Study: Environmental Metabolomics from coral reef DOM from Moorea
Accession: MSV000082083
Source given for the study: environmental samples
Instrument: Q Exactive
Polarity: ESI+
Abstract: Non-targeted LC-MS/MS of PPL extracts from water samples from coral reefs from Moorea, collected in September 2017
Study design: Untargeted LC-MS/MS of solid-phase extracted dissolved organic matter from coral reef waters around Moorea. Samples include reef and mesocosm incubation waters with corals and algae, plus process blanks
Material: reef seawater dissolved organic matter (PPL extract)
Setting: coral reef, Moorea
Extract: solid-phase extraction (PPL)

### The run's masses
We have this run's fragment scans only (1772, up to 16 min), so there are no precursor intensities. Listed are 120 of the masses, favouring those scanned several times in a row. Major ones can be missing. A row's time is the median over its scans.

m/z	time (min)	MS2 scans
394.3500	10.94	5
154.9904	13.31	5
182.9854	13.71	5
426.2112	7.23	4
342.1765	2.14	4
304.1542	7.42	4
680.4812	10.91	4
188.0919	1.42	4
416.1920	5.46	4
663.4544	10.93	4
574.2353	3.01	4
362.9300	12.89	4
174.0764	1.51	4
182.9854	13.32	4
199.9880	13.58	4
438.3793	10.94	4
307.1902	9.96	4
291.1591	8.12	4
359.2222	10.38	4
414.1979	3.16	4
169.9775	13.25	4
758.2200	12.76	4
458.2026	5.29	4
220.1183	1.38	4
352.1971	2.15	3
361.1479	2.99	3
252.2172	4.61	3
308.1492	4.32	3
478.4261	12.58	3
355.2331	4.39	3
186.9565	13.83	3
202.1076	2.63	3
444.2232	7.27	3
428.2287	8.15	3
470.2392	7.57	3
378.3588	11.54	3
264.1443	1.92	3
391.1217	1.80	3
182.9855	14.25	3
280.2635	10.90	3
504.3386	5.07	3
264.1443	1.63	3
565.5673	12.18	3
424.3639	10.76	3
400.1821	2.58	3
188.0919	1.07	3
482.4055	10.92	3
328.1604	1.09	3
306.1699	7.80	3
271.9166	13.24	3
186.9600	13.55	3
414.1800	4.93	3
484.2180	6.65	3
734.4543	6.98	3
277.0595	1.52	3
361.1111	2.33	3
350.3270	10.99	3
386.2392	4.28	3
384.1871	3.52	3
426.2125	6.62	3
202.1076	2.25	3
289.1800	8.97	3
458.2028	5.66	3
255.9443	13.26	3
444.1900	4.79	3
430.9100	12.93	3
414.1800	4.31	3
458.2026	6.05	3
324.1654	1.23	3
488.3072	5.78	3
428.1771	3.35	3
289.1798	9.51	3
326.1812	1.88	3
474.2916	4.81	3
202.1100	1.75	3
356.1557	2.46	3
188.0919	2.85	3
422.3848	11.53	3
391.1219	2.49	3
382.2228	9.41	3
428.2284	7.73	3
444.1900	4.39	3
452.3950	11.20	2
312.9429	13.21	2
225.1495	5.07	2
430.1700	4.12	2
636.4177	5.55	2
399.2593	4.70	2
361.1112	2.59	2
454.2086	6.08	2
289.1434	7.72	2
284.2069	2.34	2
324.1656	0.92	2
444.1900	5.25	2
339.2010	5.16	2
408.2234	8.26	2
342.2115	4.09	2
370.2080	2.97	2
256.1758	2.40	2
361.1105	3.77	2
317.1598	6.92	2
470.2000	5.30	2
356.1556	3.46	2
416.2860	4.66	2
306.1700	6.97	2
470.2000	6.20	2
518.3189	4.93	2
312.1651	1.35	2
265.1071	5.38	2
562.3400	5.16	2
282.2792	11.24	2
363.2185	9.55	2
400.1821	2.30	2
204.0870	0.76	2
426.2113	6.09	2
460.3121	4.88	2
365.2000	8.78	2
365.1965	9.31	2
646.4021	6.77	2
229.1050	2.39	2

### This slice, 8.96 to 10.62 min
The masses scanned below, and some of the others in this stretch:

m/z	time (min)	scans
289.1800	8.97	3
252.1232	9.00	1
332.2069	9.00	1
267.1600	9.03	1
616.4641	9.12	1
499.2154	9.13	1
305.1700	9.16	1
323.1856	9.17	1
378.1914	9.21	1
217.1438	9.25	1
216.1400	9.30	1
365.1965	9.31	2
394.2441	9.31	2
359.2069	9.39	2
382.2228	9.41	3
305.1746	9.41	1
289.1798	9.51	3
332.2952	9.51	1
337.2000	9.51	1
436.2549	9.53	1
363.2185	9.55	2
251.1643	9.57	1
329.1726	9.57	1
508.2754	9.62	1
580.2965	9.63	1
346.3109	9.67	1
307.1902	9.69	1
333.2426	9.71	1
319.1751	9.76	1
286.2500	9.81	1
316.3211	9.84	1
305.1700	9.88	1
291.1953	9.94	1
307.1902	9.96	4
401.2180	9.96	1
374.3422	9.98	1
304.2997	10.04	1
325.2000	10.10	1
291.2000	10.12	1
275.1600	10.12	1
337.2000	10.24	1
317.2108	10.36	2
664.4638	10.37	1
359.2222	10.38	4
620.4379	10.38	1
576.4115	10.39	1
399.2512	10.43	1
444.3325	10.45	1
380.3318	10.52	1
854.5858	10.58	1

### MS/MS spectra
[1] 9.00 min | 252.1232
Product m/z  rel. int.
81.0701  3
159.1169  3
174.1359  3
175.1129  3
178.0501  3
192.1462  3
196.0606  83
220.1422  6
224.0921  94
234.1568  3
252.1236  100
Likely CCOC(=O)c1cc(C(=O)OCC)c(C)nc1C (C13H17NO4, [M+H]+). Likely class: Pyridines and derivatives.
Possible structures for C13H17NO4 [M+H]+ (probability):
  CCOC(=O)c1cc(C(=O)OCC)c(C)nc1C, p=0.72
  diethyl 2-ethylpyridine-3,5-dicarboxylate, CCOC(=O)c1cnc(CC)c(C(=O)OCC)c1, p=0.08
  none of these, p=0.20
Fragment ions:
  196.0606: C9H10NO4+ (C4H8 lost)
  224.0921: C11H14NO4+ (C2H4 lost)
  252.1236: C13H18NO4+ precursor

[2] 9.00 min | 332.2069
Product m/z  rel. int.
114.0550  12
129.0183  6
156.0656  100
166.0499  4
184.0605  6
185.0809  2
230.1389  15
C16H30NO6+; most likely C16H29NO6 as [M+H]+. No structure assigned.
Fragment ions:
  114.0550: C5H8NO2+
  129.0183: C5H5O4+
  156.0656: C7H10NO3+
  166.0499: C8H8NO3+
  230.1389: C11H20NO4+

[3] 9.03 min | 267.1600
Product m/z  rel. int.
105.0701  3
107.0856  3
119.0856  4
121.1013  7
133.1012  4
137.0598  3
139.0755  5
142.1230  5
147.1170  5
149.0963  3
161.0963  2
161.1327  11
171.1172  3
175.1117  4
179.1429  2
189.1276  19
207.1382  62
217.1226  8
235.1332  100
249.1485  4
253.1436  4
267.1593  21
C15H23O4+; most likely C15H22O4 as [M+H]+. No structure assigned.
Fragment ions:
  119.0856: C9H11+
  121.1013: C9H13+
  139.0755: C8H11O2+
  147.1170: C11H15+
  161.1327: C12H17+
  189.1276: C13H17O+ (C2H6O3 lost)
  207.1382: C13H19O2+ (C2H4O2 lost)
  217.1226: C14H17O2+
  235.1332: C14H19O3+ (CH4O lost)
  253.1436: C14H21O4+ (CH2 lost)
  267.1593: C15H23O4+ precursor

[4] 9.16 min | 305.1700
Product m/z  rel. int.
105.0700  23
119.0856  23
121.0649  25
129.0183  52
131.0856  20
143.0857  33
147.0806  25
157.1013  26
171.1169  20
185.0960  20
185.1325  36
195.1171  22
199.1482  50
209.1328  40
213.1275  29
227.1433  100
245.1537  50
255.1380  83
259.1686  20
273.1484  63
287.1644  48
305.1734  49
Small ions: 171.1169 C13H15+, 157.1013 C12H13+, 143.0857 C11H11+, 131.0856 C10H11+, 129.0183 C5H5O4+, 121.0649 C8H9O+, 119.0856 C9H11+, 105.0700 C8H9+.

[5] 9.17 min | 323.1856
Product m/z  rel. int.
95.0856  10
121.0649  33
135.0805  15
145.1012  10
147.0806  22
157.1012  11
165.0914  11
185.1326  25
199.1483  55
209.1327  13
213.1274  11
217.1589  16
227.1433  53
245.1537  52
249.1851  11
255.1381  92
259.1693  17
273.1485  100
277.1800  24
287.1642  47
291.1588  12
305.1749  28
C18H27O5+; most likely C18H26O5 as [M+H]+. No structure assigned.
Fragment ions:
  95.0856: C7H11+
  121.0649: C8H9O+
  135.0805: C9H11O+
  145.1012: C11H13+
  147.0806: C10H11O+
  157.1012: C12H13+
  165.0914: C10H13O2+
  185.1326: C14H17+
  199.1483: C15H19+
  209.1327: C16H17+
  213.1274: C15H17O+
  217.1589: C15H21O+
  227.1433: C16H19O+
  245.1537: C16H21O2+ (C2H6O3 lost)
  249.1851: C16H25O2+ (C2H2O3 lost)
  255.1381: C17H19O2+
  259.1693: C17H23O2+ (CH2O2 + H2O lost)
  273.1485: C17H21O3+
  277.1800: C17H25O3+ (CH2O2 lost)
  287.1642: C18H23O3+ (2 H2O lost)
  291.1588: C17H23O4+ (CH4O lost)
  305.1749: C18H25O4+ (H2O lost)

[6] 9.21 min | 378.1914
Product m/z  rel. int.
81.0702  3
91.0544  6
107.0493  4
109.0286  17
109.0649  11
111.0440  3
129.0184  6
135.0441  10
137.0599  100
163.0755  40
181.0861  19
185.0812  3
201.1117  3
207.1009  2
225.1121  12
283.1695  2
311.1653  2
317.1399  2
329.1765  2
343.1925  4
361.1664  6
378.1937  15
Tentatively Dibenzo-18-crown-6, c1ccc2c(c1)OCCOCCOc1ccccc1OCCOCCO2 (C20H24O6, [M+NH4]+).
Possible structures for C20H24O6 [M+NH4]+ (probability):
  Dibenzo-18-crown-6, c1ccc2c(c1)OCCOCCOc1ccccc1OCCOCCO2, p=0.69
  c1ccc2c(c1)OCCOCCOCCOc1ccccc1OCCO2, p=0.07
  none of these, p=0.24
Fragment ions:
  91.0544: C7H7+
  107.0493: C7H7O+
  109.0286: C6H5O2+
  109.0649: C7H9O+
  129.0184: C5H5O4+
  135.0441: C8H7O2+
  137.0599: C8H9O2+
  163.0755: C10H11O2+
  181.0861: C10H13O3+
  225.1121: C12H17O4+
  378.1937: C20H28NO6+ precursor

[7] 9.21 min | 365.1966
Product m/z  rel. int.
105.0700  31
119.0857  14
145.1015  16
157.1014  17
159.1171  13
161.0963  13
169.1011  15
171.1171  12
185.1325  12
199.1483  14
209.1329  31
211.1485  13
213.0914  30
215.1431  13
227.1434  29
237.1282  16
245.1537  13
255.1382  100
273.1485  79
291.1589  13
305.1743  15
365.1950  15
C20H29O6+; most likely C20H28O6 as [M+H]+. No structure assigned.
Fragment ions:
  105.0700: C8H9+
  119.0857: C9H11+
  145.1015: C11H13+
  157.1014: C12H13+
  159.1171: C12H15+
  161.0963: C11H13O+
  169.1011: C13H13+
  171.1171: C13H15+
  185.1325: C14H17+
  199.1483: C15H19+
  211.1485: C16H19+
  215.1431: C15H19O+
  227.1434: C16H19O+
  237.1282: C17H17O+
  245.1537: C16H21O2+
  255.1382: C17H19O2+
  273.1485: C17H21O3+ (C3H8O3 lost)
  291.1589: C17H23O4+ (C3H6O2 lost)
  305.1743: C18H25O4+ (C2H4O2 lost)
  365.1950: C20H29O6+ precursor

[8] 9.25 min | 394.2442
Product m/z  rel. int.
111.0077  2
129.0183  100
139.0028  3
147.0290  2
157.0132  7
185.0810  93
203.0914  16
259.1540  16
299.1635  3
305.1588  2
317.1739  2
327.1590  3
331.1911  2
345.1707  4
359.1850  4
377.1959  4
C18H36NO8+; most likely C18H32O8 as [M+NH4]+. No structure assigned.
Fragment ions:
  129.0183: C5H5O4+
  157.0132: C6H5O5+
  185.0810: C9H13O4+
  203.0914: C9H15O5+
  259.1540: C13H23O5+

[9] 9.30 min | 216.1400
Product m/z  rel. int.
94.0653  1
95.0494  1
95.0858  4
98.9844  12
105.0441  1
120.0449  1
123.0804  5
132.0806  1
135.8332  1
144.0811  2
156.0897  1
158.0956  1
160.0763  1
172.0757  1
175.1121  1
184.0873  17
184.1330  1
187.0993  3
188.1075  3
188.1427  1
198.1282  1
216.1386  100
C14H18NO+; most likely C14H17NO as [M+H]+. No structure assigned.

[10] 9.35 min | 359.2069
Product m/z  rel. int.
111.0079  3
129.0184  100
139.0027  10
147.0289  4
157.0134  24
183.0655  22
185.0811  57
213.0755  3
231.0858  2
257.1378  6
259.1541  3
Appears at about the same time as scan 8, and together they fit one molecule, C18H32O8, as [M+NH4]+ there and [M+H-H2O]+ here. That would make the ion C18H31O7+.
Fragment ions:
  129.0184: C5H5O4+
  147.0289: C5H7O5+
  157.0134: C6H5O5+
  183.0655: C9H11O4+
  185.0811: C9H13O4+
  257.1378: C13H21O5+

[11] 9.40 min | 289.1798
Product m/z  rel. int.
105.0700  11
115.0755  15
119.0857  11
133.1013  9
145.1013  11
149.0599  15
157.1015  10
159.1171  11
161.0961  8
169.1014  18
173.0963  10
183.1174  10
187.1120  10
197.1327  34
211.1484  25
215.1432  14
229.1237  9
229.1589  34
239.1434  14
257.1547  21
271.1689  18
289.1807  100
Ion formula C18H25O3+; adduct and structure open.
Fragment ions:
  105.0700: C8H9+
  115.0755: C6H11O2+
  119.0857: C9H11+
  133.1013: C10H13+
  145.1013: C11H13+
  149.0599: C9H9O2+
  157.1015: C12H13+
  159.1171: C12H15+
  161.0961: C11H13O+
  169.1014: C13H13+
  173.0963: C12H13O+
  183.1174: C14H15+
  187.1120: C13H15O+
  197.1327: C15H17+ (C3H8O3 lost)
  211.1484: C16H19+ (C2H6O3 lost)
  215.1432: C15H19O+ (C3H6O2 lost)
  229.1589: C16H21O+ (C2H4O2 lost)
  239.1434: C17H19O+
  257.1547: C17H21O2+ (CH4O lost)
  271.1689: C18H23O2+ (H2O lost)
  289.1807: C18H25O3+ precursor

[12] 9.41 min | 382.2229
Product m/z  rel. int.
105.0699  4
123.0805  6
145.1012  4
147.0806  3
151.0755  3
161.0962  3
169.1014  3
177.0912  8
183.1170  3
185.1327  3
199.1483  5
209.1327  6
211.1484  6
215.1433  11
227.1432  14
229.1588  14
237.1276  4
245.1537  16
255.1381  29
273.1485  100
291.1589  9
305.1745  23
C20H32NO6+; most likely C20H28O6 as [M+NH4]+. No structure assigned.
Fragment ions:
  123.0805: C8H11O+
  145.1012: C11H13+
  177.0912: C11H13O2+
  199.1483: C15H19+
  209.1327: C16H17+
  215.1433: C15H19O+
  229.1588: C16H21O+
  245.1537: C16H21O2+
  255.1381: C17H19O2+
  273.1485: C17H21O3+
  291.1589: C17H23O4+ (C3H9NO2 lost)
  305.1745: C18H25O4+ (C2H7NO2 lost)

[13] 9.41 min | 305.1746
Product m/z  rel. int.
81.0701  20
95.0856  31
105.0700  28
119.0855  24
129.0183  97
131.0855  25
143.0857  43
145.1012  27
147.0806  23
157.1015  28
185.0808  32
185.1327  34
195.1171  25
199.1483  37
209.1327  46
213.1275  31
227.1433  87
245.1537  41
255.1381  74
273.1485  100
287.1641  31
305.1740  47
Ion formula C18H25O4+; adduct and structure open.
Fragment ions:
  81.0701: C6H9+
  95.0856: C7H11+
  105.0700: C8H9+
  119.0855: C9H11+
  129.0183: C5H5O4+
  131.0855: C10H11+
  143.0857: C11H11+
  145.1012: C11H13+
  147.0806: C10H11O+
  157.1015: C12H13+
  185.0808: C9H13O4+
  185.1327: C14H17+
  195.1171: C15H15+
  199.1483: C15H19+
  209.1327: C16H17+
  213.1275: C15H17O+ (C3H8O3 lost)
  227.1433: C16H19O+ (C2H6O3 lost)
  245.1537: C16H21O2+ (C2H4O2 lost)
  255.1381: C17H19O2+
  273.1485: C17H21O3+ (CH4O lost)
  287.1641: C18H23O3+ (H2O lost)
  305.1740: C18H25O4+ precursor

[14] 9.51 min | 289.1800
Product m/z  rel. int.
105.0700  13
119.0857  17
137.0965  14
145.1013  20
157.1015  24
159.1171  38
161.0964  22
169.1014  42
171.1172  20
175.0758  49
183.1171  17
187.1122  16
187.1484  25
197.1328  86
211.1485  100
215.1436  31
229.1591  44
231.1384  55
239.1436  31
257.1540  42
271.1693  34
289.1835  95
Ion formula C18H25O3+; adduct and structure open.
Fragment ions:
  105.0700: C8H9+
  119.0857: C9H11+
  137.0965: C9H13O+
  145.1013: C11H13+
  157.1015: C12H13+
  159.1171: C12H15+
  161.0964: C11H13O+
  169.1014: C13H13+
  171.1172: C13H15+
  175.0758: C11H11O2+
  183.1171: C14H15+
  187.1122: C13H15O+
  187.1484: C14H19+
  197.1328: C15H17+ (C3H8O3 lost)
  211.1485: C16H19+ (C2H6O3 lost)
  215.1436: C15H19O+ (C3H6O2 lost)
  229.1591: C16H21O+ (C2H4O2 lost)
  231.1384: C15H19O2+ (C3H6O lost)
  239.1436: C17H19O+
  257.1540: C17H21O2+ (CH4O lost)
  271.1693: C18H23O2+ (H2O lost)
  289.1835: C18H25O3+ precursor

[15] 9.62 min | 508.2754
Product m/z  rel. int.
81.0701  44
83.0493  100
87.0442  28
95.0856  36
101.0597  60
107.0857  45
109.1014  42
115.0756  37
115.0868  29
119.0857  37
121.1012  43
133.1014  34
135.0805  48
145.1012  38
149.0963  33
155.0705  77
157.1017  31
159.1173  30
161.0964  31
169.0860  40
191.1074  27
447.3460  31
C23H42NO11+; most likely C23H38O11 as [M+NH4]+. No structure assigned. A better scan would help confirm this.
Fragment ions:
  81.0701: C6H9+
  83.0493: C5H7O+
  87.0442: C4H7O2+
  95.0856: C7H11+
  101.0597: C5H9O2+
  107.0857: C8H11+
  109.1014: C8H13+
  115.0756: C6H11O2+
  119.0857: C9H11+
  121.1012: C9H13+
  133.1014: C10H13+
  135.0805: C9H11O+
  145.1012: C11H13+
  149.0963: C10H13O+
  155.0705: C8H11O3+
  157.1017: C12H13+
  159.1173: C12H15+
  161.0964: C11H13O+
  169.0860: C9H13O3+
  191.1074: C12H15O2+

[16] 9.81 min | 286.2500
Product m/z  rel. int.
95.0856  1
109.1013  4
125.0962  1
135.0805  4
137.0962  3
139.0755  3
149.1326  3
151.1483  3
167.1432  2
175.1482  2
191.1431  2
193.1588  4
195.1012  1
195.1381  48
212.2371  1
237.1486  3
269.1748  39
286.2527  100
Small ions: 151.1483 C11H19+, 149.1326 C11H17+, 109.1013 C8H13+.

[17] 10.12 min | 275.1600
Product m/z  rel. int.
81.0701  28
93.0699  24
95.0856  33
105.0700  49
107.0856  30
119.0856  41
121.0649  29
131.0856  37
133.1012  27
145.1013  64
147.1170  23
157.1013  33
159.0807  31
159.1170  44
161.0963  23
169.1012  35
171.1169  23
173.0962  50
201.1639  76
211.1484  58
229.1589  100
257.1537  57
Small ions: 147.1170 C11H15+, 133.1012 C10H13+, 121.0649 C8H9O+, 119.0856 C9H11+, 107.0856 C8H11+, 105.0700 C8H9+, 95.0856 C7H11+, 93.0699 C7H9+, 81.0701 C6H9+.

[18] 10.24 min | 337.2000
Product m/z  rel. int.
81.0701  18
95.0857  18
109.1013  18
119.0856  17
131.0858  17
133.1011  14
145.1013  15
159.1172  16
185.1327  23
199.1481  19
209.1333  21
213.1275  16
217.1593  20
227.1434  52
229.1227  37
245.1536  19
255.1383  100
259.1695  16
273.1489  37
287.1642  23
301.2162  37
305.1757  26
C19H29O5+; most likely C19H28O5 as [M+H]+. No structure assigned.
Fragment ions:
  81.0701: C6H9+
  95.0857: C7H11+
  109.1013: C8H13+
  119.0856: C9H11+
  131.0858: C10H11+
  133.1011: C10H13+
  145.1013: C11H13+
  159.1172: C12H15+
  185.1327: C14H17+
  199.1481: C15H19+
  209.1333: C16H17+
  217.1593: C15H21O+
  227.1434: C16H19O+
  245.1536: C16H21O2+ (C3H8O3 lost)
  255.1383: C17H19O2+
  259.1695: C17H23O2+ (C2H6O3 lost)
  273.1489: C17H21O3+
  287.1642: C18H23O3+
  305.1757: C18H25O4+ (CH4O lost)

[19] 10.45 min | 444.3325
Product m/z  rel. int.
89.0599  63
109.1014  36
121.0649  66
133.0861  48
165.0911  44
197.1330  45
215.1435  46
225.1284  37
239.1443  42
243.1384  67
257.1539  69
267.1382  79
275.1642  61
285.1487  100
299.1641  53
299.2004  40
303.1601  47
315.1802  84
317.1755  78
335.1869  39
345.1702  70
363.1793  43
Ion formula C24H46NO6+; adduct and structure open. Likely class: Benzene and substituted derivatives. A better scan would help confirm this.
Fragment ions:
  109.1014: C8H13+
  121.0649: C8H9O+
  165.0911: C10H13O2+
  197.1330: C15H17+
  215.1435: C15H19O+
  225.1284: C16H17O+
  243.1384: C16H19O2+
  315.1802: C16H27O6+

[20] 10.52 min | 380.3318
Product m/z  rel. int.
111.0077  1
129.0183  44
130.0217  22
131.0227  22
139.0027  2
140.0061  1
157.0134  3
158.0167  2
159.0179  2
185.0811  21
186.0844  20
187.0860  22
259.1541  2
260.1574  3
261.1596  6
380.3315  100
Small ions: 157.0134 C6H5O5+, 129.0183 C5H5O4+.

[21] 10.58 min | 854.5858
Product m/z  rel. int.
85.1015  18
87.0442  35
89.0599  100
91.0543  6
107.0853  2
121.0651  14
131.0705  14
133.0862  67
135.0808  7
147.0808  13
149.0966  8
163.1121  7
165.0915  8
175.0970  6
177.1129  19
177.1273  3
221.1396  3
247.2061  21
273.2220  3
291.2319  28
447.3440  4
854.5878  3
Tentatively CCCCCCCCCc1ccc(OCCOCCOCCOCCOCCOCCOCCOCCOCCOCCOCCOCCOCCOCCO)cc1 or a related isomer (C43H80O15, [M+NH4]+).
Possible structures for C43H80O15 [M+NH4]+ (probability):
  CCCCCCCCCc1ccc(OCCOCCOCCOCCOCCOCCOCCOCCOCCOCCOCCOCCOCCOCCO)cc1, p=0.33
  CCC(C)CCC(CC)c1ccc(OCCOCCOCCOCCOCCOCCOCCOCCOCCOCCOCCOCCOCCOCCO)cc1, p=0.06
  CCCCCCC(C)(C)c1ccc(OCCOCCOCCOCCOCCOCCOCCOCCOCCOCCOCCOCCOCCOCCO)cc1, p=0.04
  none of these, p=0.57
Fragment ions:
  85.1015: C6H13+
  87.0442: C4H7O2+
  89.0599: C4H9O2+
  91.0543: C7H7+
  121.0651: C8H9O+
  131.0705: C6H11O3+
  133.0862: C6H13O3+
  135.0808: C9H11O+
  147.0808: C10H11O+
  149.0966: C10H13O+
  163.1121: C11H15O+
  165.0915: C10H13O2+
  175.0970: C8H15O4+
  177.1129: C8H17O4+
  247.2061: C17H27O+
  291.2319: C19H31O2+
  854.5878: C43H84NO15+ precursor

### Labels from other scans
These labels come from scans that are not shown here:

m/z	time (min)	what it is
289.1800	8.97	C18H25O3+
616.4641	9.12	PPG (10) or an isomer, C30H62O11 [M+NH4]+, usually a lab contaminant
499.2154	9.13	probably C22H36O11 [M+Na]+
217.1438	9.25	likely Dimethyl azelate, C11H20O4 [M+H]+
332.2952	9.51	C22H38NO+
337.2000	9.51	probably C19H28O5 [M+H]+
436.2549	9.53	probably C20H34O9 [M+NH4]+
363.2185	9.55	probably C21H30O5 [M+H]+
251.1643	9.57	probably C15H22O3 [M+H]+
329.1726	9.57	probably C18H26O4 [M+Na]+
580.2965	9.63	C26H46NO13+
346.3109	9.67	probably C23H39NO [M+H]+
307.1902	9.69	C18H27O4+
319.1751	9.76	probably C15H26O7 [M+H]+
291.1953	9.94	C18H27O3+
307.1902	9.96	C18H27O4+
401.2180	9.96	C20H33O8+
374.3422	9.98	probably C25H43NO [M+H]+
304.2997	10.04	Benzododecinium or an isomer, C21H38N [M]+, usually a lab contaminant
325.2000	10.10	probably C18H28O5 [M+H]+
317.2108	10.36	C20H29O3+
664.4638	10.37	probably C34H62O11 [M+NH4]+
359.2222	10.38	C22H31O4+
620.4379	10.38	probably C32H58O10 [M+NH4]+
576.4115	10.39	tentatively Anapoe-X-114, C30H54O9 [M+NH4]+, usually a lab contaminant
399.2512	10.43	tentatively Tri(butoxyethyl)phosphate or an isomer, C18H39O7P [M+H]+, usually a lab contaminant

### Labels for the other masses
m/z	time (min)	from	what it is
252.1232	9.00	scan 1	likely CCOC(=O)c1cc(C(=O)OCC)c(C)nc1C, C13H17NO4 [M+H]+
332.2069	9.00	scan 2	probably C16H29NO6 [M+H]+
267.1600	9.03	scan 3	probably C15H22O4 [M+H]+
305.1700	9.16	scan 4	not assigned
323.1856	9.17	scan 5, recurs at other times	probably C18H26O5 [M+H]+ (perhaps background, or a peak's tail)
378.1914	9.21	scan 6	tentatively Dibenzo-18-crown-6, C20H24O6 [M+NH4]+, usually a lab contaminant
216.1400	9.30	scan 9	probably C14H17NO [M+H]+
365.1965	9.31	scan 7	probably C20H28O6 [M+H]+
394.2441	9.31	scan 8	probably C18H32O8 [M+NH4]+
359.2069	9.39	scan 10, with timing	probably [M+H-H2O]+ of the molecule that gives 394.2441 (C18H32O8)
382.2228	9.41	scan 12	probably C20H28O6 [M+NH4]+
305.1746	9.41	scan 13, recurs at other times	C18H25O4+ (perhaps background, or a peak's tail)
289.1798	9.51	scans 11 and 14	C18H25O3+
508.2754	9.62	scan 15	probably C23H38O11 [M+NH4]+
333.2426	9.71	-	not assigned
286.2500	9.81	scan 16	not assigned
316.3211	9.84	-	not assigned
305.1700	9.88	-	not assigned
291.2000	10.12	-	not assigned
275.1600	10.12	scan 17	not assigned
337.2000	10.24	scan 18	probably C19H28O5 [M+H]+
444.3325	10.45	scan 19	probably C24H46NO6+
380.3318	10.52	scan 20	not assigned
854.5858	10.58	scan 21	tentatively CCCCCCCCCc1ccc(OCCOCCOCCOCCOCCOCCOCCOCCOCCOCCOCCOCCOCCOCCO)cc1 or an isomer, C43H80O15 [M+NH4]+, usually a lab contaminant

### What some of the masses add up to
- At 9.31 min, 2 masses probably come from one molecule, C18H32O8: 394.2441 [M+NH4]+ and 359.2069 [M+H-H2O]+.